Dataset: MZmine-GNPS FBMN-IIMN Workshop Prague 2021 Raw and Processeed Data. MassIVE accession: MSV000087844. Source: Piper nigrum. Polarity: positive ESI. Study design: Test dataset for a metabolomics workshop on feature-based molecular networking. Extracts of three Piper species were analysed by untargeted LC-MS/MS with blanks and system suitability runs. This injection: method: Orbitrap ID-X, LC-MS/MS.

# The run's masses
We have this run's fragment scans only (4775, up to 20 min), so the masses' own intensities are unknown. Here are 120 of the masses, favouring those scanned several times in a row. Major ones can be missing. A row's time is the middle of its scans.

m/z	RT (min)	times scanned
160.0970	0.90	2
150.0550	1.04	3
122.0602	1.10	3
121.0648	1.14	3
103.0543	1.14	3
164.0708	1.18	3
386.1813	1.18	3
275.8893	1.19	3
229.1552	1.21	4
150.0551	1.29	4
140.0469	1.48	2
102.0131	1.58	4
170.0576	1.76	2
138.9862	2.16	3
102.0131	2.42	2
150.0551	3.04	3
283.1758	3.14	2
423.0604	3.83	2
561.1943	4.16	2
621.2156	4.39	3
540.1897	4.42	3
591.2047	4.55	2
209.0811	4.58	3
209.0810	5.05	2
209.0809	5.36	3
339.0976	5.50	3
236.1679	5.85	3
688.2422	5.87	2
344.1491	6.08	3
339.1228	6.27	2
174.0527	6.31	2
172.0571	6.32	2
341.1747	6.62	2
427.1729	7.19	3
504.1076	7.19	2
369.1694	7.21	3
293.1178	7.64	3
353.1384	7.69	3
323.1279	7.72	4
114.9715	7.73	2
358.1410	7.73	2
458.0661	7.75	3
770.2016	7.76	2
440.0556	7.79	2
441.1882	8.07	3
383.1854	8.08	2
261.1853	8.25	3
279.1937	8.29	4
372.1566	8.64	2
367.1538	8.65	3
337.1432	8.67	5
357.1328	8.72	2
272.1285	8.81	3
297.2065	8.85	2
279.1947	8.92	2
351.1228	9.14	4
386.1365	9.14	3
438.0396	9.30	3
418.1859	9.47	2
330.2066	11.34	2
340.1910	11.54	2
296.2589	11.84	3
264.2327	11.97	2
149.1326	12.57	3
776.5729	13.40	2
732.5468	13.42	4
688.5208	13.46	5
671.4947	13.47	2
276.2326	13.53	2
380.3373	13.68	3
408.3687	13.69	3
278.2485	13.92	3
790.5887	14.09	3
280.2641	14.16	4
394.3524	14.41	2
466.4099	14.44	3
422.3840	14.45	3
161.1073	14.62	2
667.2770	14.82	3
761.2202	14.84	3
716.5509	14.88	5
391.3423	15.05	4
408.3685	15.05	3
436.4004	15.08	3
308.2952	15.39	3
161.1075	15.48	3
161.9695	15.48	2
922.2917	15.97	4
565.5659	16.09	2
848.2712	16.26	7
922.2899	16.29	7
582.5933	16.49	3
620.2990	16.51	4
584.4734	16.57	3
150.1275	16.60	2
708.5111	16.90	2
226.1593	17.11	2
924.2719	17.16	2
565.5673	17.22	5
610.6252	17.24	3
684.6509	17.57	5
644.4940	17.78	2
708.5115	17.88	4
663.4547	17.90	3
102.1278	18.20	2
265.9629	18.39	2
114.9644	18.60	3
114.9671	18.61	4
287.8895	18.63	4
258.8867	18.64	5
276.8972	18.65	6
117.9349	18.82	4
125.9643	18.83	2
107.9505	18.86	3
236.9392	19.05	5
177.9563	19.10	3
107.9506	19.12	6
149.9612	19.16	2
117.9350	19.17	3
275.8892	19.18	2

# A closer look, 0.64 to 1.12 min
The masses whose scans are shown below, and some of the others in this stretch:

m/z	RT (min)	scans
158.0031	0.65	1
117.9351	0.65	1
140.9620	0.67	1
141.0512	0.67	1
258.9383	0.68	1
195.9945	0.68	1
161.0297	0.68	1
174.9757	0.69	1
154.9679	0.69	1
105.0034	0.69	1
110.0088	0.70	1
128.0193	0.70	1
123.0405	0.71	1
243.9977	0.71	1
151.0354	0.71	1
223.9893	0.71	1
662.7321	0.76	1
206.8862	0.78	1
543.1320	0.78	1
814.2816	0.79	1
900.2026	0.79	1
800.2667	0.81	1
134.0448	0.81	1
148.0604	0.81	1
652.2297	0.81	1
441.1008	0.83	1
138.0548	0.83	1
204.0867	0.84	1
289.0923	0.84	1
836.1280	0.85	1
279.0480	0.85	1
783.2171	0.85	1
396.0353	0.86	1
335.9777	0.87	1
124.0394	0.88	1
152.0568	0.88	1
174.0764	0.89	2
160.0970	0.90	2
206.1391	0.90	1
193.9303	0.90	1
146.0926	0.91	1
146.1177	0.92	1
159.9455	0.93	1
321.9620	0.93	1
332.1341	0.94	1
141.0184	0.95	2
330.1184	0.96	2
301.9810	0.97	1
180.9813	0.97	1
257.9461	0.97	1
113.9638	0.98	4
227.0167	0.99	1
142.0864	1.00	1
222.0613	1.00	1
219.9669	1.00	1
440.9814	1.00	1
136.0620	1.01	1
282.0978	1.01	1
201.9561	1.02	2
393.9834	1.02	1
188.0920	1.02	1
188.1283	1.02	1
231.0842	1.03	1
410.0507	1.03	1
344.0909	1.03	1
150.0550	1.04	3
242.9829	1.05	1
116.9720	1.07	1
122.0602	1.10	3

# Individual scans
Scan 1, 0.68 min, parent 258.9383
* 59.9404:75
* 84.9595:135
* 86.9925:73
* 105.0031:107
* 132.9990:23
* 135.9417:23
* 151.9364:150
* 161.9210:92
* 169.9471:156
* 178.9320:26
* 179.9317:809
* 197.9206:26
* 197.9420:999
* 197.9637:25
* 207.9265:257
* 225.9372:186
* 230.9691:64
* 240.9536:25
Likely inorganic or metal-containing ion. Confidence 0.80.

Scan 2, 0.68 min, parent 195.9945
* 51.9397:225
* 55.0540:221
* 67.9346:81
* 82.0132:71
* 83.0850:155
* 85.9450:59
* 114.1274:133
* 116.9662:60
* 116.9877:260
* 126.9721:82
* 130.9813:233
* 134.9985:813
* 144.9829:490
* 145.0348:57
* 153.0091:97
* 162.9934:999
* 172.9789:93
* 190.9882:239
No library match. No formula scored well.

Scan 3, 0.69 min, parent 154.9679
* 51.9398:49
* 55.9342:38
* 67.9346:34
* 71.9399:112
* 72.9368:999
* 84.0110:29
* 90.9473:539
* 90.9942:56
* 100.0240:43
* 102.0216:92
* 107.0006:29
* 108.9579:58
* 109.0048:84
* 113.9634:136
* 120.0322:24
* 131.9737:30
Likely inorganic or metal-containing ion. Confidence 0.80.

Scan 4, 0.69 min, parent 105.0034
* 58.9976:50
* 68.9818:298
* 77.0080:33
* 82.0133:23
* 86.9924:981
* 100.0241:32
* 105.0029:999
Probably not a sample metabolite as such: magnesium adduct ion, MgCH5O4+. Confidence 0.92.

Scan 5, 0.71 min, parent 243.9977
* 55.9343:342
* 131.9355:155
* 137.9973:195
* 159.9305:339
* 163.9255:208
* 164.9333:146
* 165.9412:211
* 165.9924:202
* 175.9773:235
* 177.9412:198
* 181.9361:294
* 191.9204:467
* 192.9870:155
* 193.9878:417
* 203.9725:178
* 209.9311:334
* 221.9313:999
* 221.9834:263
Likely inorganic or metal-containing ion. Confidence 0.80.

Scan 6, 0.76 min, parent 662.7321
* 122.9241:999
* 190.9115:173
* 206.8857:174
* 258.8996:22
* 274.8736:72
Likely inorganic or metal-containing ion. Confidence 0.65.

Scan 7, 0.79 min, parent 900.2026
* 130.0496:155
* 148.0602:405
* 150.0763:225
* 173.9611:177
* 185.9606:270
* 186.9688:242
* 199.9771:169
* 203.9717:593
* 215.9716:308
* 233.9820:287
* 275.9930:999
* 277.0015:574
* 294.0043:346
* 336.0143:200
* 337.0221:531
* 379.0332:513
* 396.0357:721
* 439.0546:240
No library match. No formula scored well. By mass alone: 148.0602 C5H10NO4+, 130.0496 C5H8NO3+.

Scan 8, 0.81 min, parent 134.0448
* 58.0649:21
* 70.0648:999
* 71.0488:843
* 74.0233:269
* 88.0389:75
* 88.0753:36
The ion is C4H8NO4+.

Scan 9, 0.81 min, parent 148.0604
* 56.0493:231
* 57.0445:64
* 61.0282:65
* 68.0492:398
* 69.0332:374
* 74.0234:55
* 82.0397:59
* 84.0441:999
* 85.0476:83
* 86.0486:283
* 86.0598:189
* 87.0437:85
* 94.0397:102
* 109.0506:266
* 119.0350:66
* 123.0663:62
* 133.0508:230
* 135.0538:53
Likely formula C5H9NO4 ([M+H]+, ion C5H10NO4+). Confidence 0.80.
Ranked candidates for C5H9NO4 [M+H]+: 2-amino-4-(dioxiran-3-yl)butanoic acid, NC(CCC1OO1)C(=O)O, p=24% | 5-[(1R)-1,2-dihydroxyethyl]-1,3-oxazolidin-2-one, O=C1NCC(C(O)CO)O1, p=3% | not listed, p=73%
Peak formulas, by exact mass: 56.0493 C3H6N+ | 61.0282 C2H5O2+ | 68.0492 C4H6N+ | 69.0332 C4H5O+ | 74.0234 C2H4NO2+ | 84.0441 C4H6NO+ | 86.0598 C4H8NO+ | 87.0437 C4H7O2+

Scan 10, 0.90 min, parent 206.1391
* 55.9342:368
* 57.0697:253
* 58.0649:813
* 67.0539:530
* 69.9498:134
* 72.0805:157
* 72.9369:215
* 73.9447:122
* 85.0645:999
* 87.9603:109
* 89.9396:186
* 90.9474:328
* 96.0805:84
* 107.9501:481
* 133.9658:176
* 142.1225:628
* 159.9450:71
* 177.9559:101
Tentative composition C9H20NO4+. Another ion of the same compound would help confirm this. Confidence 0.89.
Peak formulas, by exact mass: 57.0697 C4H9+ | 58.0649 C3H8N+ | 67.0539 C5H7+ | 72.0805 C4H10N+ | 85.0645 C5H9O+ | 96.0805 C6H10N+ | 142.1225 C8H16NO+

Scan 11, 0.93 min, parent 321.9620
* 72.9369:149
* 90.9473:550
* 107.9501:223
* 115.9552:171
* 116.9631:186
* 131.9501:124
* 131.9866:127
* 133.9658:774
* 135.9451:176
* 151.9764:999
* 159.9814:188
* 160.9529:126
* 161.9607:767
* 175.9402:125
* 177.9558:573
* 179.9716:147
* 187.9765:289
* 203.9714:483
Likely inorganic or metal-containing ion. Confidence 0.80.

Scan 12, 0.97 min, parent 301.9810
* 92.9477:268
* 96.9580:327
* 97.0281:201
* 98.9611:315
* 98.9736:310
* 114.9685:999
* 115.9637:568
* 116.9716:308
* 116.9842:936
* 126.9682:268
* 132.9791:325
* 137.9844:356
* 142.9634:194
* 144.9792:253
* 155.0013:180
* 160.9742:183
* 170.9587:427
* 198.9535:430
Likely inorganic or metal-containing ion. Confidence 0.80.

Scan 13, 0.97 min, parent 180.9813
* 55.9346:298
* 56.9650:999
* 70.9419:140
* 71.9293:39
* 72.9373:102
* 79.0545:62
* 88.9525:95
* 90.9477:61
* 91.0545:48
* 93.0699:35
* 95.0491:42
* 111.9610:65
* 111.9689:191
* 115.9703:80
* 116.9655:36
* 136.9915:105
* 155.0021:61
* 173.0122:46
Likely inorganic or metal-containing ion. Confidence 0.65.

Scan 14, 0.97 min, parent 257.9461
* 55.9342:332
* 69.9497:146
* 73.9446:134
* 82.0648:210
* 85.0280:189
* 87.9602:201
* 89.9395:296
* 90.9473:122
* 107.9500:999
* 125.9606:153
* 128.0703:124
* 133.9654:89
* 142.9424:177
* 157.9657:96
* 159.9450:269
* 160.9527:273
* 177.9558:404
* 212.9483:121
Likely inorganic or metal-containing ion. Confidence 0.80.

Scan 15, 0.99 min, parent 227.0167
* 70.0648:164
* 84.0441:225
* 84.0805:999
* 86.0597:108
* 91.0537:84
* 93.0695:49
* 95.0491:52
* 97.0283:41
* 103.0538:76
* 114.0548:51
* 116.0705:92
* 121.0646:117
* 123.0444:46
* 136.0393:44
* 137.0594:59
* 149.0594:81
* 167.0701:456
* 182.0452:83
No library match. No formula scored well.

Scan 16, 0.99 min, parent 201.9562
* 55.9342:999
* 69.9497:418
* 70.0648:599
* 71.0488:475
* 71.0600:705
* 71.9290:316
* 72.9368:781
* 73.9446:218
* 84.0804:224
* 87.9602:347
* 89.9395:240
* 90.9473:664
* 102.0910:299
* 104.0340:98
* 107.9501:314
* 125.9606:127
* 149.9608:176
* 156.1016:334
Likely inorganic or metal-containing ion. Confidence 0.80.

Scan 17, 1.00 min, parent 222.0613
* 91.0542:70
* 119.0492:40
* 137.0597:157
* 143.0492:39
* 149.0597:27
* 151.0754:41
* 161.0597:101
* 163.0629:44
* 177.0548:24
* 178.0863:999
The ion is C7H12NO7+. A better scan would help confirm this. Much of the strong signal is not assigned to this ion.

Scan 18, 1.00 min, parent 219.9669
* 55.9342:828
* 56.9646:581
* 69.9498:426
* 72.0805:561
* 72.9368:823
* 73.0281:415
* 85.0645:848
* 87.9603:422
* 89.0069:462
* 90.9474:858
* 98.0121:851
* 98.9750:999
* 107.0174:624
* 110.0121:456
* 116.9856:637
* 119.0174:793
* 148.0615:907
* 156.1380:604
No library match. No formula scored well.

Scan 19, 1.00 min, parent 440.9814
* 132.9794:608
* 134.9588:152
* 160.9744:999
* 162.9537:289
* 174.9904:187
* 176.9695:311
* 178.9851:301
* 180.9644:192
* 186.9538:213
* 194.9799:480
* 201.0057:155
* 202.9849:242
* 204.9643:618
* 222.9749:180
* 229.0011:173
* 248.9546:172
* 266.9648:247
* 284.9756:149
Likely inorganic or metal-containing ion. Confidence 0.80.

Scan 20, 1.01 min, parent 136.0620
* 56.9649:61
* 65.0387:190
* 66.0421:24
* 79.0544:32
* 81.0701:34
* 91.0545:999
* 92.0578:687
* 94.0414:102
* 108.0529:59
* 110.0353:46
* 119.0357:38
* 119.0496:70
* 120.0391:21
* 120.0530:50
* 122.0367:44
The ion is C5H6N5+. Much of the strong signal is not assigned to this ion.

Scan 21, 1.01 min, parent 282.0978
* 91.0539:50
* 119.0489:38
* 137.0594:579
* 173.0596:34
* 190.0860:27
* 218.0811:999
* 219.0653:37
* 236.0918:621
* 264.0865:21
Likely formula C13H15NO6 ([M+H]+, ion C13H16NO6+). Confidence 0.95.
Ranked candidates for C13H15NO6 [M+H]+: O=C(O)CCC(=NCCc1ccc(O)c(O)c1)C(=O)O (in silico), p=9% | O=C(O)C(Cc1ccc(O)c(O)c1)N1CC(O)CC1=O, p=8% | O=C(CCC(=O)C(=O)O)NCCc1ccc(O)c(O)c1 (in silico), p=4% | C=CC1=C(C=CO)C(=O)N(C(CCC(=O)O)C(=O)O)C1, p=3% | not listed, p=76%
Peak formulas, by exact mass: 91.0539 C7H7+ | 137.0594 C8H9O2+ | 218.0811 C12H12NO3+ | 236.0918 C12H14NO4+

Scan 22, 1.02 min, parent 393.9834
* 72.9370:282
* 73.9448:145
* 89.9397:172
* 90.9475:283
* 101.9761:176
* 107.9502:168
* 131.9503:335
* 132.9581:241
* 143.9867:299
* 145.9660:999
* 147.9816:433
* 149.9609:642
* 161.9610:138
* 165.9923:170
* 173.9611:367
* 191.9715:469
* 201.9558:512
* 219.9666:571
Likely inorganic or metal-containing ion. Confidence 0.80.

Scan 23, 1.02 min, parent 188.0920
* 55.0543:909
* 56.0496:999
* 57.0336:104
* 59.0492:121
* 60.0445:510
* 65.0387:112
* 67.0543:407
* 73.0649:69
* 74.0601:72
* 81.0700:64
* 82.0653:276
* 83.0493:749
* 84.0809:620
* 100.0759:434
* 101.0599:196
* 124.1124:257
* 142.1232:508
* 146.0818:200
The ion is C8H14NO4+. Confidence 1.00.
Peak formulas, by exact mass: 55.0543 C4H7+ | 56.0496 C3H6N+ | 57.0336 C3H5O+ | 59.0492 C3H7O+ | 60.0445 C2H6NO+ | 65.0387 C5H5+ | 67.0543 C5H7+ | 73.0649 C4H9O+ | 74.0601 C3H8NO+ | 81.0700 C6H9+ | 82.0653 C5H8N+ | 83.0493 C5H7O+ | 84.0809 C5H10N+ | 100.0759 C5H10NO+ | 101.0599 C5H9O2+

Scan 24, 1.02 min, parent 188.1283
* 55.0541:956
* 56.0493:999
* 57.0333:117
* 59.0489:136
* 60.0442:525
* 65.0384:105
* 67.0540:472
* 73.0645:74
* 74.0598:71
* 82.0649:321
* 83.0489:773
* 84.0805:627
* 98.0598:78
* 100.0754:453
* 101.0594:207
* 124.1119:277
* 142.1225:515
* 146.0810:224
Likely formula C9H17NO3 ([M+H]+, ion C9H18NO3+). Confidence 0.97.
Ranked candidates for C9H17NO3 [M+H]+: 5-[(propan-2-ylamino)methyl]oxolane-2-carboxylic acid, CC(C)NCC1CCC(C(=O)O)O1, p=49% | not listed, p=51%
Peak formulas, by exact mass: 55.0541 C4H7+ | 56.0493 C3H6N+ | 57.0333 C3H5O+ | 59.0489 C3H7O+ | 60.0442 C2H6NO+ | 65.0384 C5H5+ | 67.0540 C5H7+ | 73.0645 C4H9O+ | 74.0598 C3H8NO+ | 82.0649 C5H8N+ | 83.0489 C5H7O+ | 84.0805 C5H10N+ | 98.0598 C5H8NO+ | 100.0754 C5H10NO+ | 101.0594 C5H9O2+ | 124.1119 C8H14N+ | 142.1225 C8H16NO+ | 146.0810 C6H12NO3+

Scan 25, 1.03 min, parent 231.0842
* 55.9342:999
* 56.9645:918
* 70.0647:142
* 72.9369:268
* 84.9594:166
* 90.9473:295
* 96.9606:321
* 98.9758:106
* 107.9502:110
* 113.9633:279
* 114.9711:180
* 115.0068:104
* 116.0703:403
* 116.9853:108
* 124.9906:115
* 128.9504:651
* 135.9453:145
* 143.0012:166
Likely inorganic or metal-containing ion. Confidence 0.80.

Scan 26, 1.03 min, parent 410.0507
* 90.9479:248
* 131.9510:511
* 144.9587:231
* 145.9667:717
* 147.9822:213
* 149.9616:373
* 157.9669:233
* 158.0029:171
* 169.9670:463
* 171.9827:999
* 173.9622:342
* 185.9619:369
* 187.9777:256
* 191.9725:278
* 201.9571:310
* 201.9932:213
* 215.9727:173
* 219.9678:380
Likely inorganic or metal-containing ion. Confidence 0.80.

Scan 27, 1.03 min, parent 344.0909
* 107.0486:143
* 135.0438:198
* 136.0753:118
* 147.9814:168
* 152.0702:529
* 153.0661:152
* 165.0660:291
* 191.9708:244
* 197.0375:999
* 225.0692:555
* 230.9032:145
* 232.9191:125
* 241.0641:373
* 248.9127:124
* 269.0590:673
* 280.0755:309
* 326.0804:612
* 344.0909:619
Tentative composition C13H18N3O6S+. Confidence 0.72.
Peak formulas, by exact mass: 107.0486 C7H7O+ | 135.0438 C8H7O2+ | 136.0753 C8H10NO+ | 152.0702 C8H10NO2+ | 153.0661 C7H9N2O2+ | 165.0660 C8H9N2O2+ | 191.9708 C3H2N3O5S+ | 197.0375 C8H9N2O2S+ | 225.0692 C10H13N2O2S+ | 241.0641 C10H13N2O3S+ | 269.0590 C11H13N2O4S+ | 326.0804 C13H16N3O5S+ | 344.0909 C13H18N3O6S+ (precursor)

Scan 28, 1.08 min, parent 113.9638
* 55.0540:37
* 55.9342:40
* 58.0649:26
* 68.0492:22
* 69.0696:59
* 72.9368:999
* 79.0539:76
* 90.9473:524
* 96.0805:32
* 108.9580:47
Probably not a sample metabolite as such: iron adduct ion, FeC2H4NO+. Confidence 0.97.

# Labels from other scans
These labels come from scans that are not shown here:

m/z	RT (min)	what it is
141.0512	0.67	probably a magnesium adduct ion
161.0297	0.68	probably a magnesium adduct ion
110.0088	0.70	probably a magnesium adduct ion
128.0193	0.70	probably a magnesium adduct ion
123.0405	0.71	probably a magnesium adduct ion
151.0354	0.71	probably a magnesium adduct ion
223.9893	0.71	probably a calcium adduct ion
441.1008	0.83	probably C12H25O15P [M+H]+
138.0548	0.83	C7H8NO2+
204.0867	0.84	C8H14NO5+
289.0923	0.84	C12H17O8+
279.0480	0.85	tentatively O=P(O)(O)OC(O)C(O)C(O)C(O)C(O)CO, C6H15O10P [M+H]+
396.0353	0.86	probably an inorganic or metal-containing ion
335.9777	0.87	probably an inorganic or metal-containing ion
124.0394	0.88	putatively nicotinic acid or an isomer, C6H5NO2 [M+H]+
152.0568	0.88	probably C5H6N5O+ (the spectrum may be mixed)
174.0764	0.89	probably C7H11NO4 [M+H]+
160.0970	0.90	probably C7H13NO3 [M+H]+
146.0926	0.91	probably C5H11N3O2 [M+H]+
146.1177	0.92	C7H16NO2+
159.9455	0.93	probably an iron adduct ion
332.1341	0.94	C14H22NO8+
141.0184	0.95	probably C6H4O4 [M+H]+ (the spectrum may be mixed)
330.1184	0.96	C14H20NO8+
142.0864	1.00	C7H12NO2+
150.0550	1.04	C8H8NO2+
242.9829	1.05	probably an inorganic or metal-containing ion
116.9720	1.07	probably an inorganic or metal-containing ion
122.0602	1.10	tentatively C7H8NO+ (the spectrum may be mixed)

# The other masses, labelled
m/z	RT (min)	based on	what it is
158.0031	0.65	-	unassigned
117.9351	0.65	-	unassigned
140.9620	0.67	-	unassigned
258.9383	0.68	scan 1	probably an inorganic or metal-containing ion
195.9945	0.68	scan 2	unassigned
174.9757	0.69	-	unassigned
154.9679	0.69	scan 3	probably an inorganic or metal-containing ion
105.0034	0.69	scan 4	probably a magnesium adduct ion
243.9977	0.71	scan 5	probably an inorganic or metal-containing ion
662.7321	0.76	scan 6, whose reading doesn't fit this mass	unassigned
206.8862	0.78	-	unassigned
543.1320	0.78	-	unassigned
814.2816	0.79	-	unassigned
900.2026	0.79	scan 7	unassigned
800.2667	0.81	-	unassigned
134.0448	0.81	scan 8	probably C4H8NO4+
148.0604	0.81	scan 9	probably C5H9NO4 [M+H]+
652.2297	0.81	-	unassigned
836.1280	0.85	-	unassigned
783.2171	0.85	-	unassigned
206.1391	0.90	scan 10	tentatively C9H20NO4+
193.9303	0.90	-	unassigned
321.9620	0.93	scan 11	probably an inorganic or metal-containing ion
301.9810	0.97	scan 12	probably an inorganic or metal-containing ion
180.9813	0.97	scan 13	probably an inorganic or metal-containing ion
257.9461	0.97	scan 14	probably an inorganic or metal-containing ion
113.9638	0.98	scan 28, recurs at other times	probably an iron adduct ion (perhaps background, or a peak's tail)
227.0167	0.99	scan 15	unassigned
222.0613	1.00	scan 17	probably C7H12NO7+ (the spectrum may be mixed)
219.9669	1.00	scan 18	unassigned
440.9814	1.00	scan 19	probably an inorganic or metal-containing ion
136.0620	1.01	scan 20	probably C5H6N5+ (the spectrum may be mixed)
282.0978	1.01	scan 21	probably C13H15NO6 [M+H]+
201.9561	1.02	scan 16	probably an inorganic or metal-containing ion
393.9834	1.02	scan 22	probably an inorganic or metal-containing ion
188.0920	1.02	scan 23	C8H14NO4+
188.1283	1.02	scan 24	probably C9H17NO3 [M+H]+
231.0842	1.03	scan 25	probably an inorganic or metal-containing ion
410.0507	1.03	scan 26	probably an inorganic or metal-containing ion
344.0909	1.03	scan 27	tentatively C13H18N3O6S+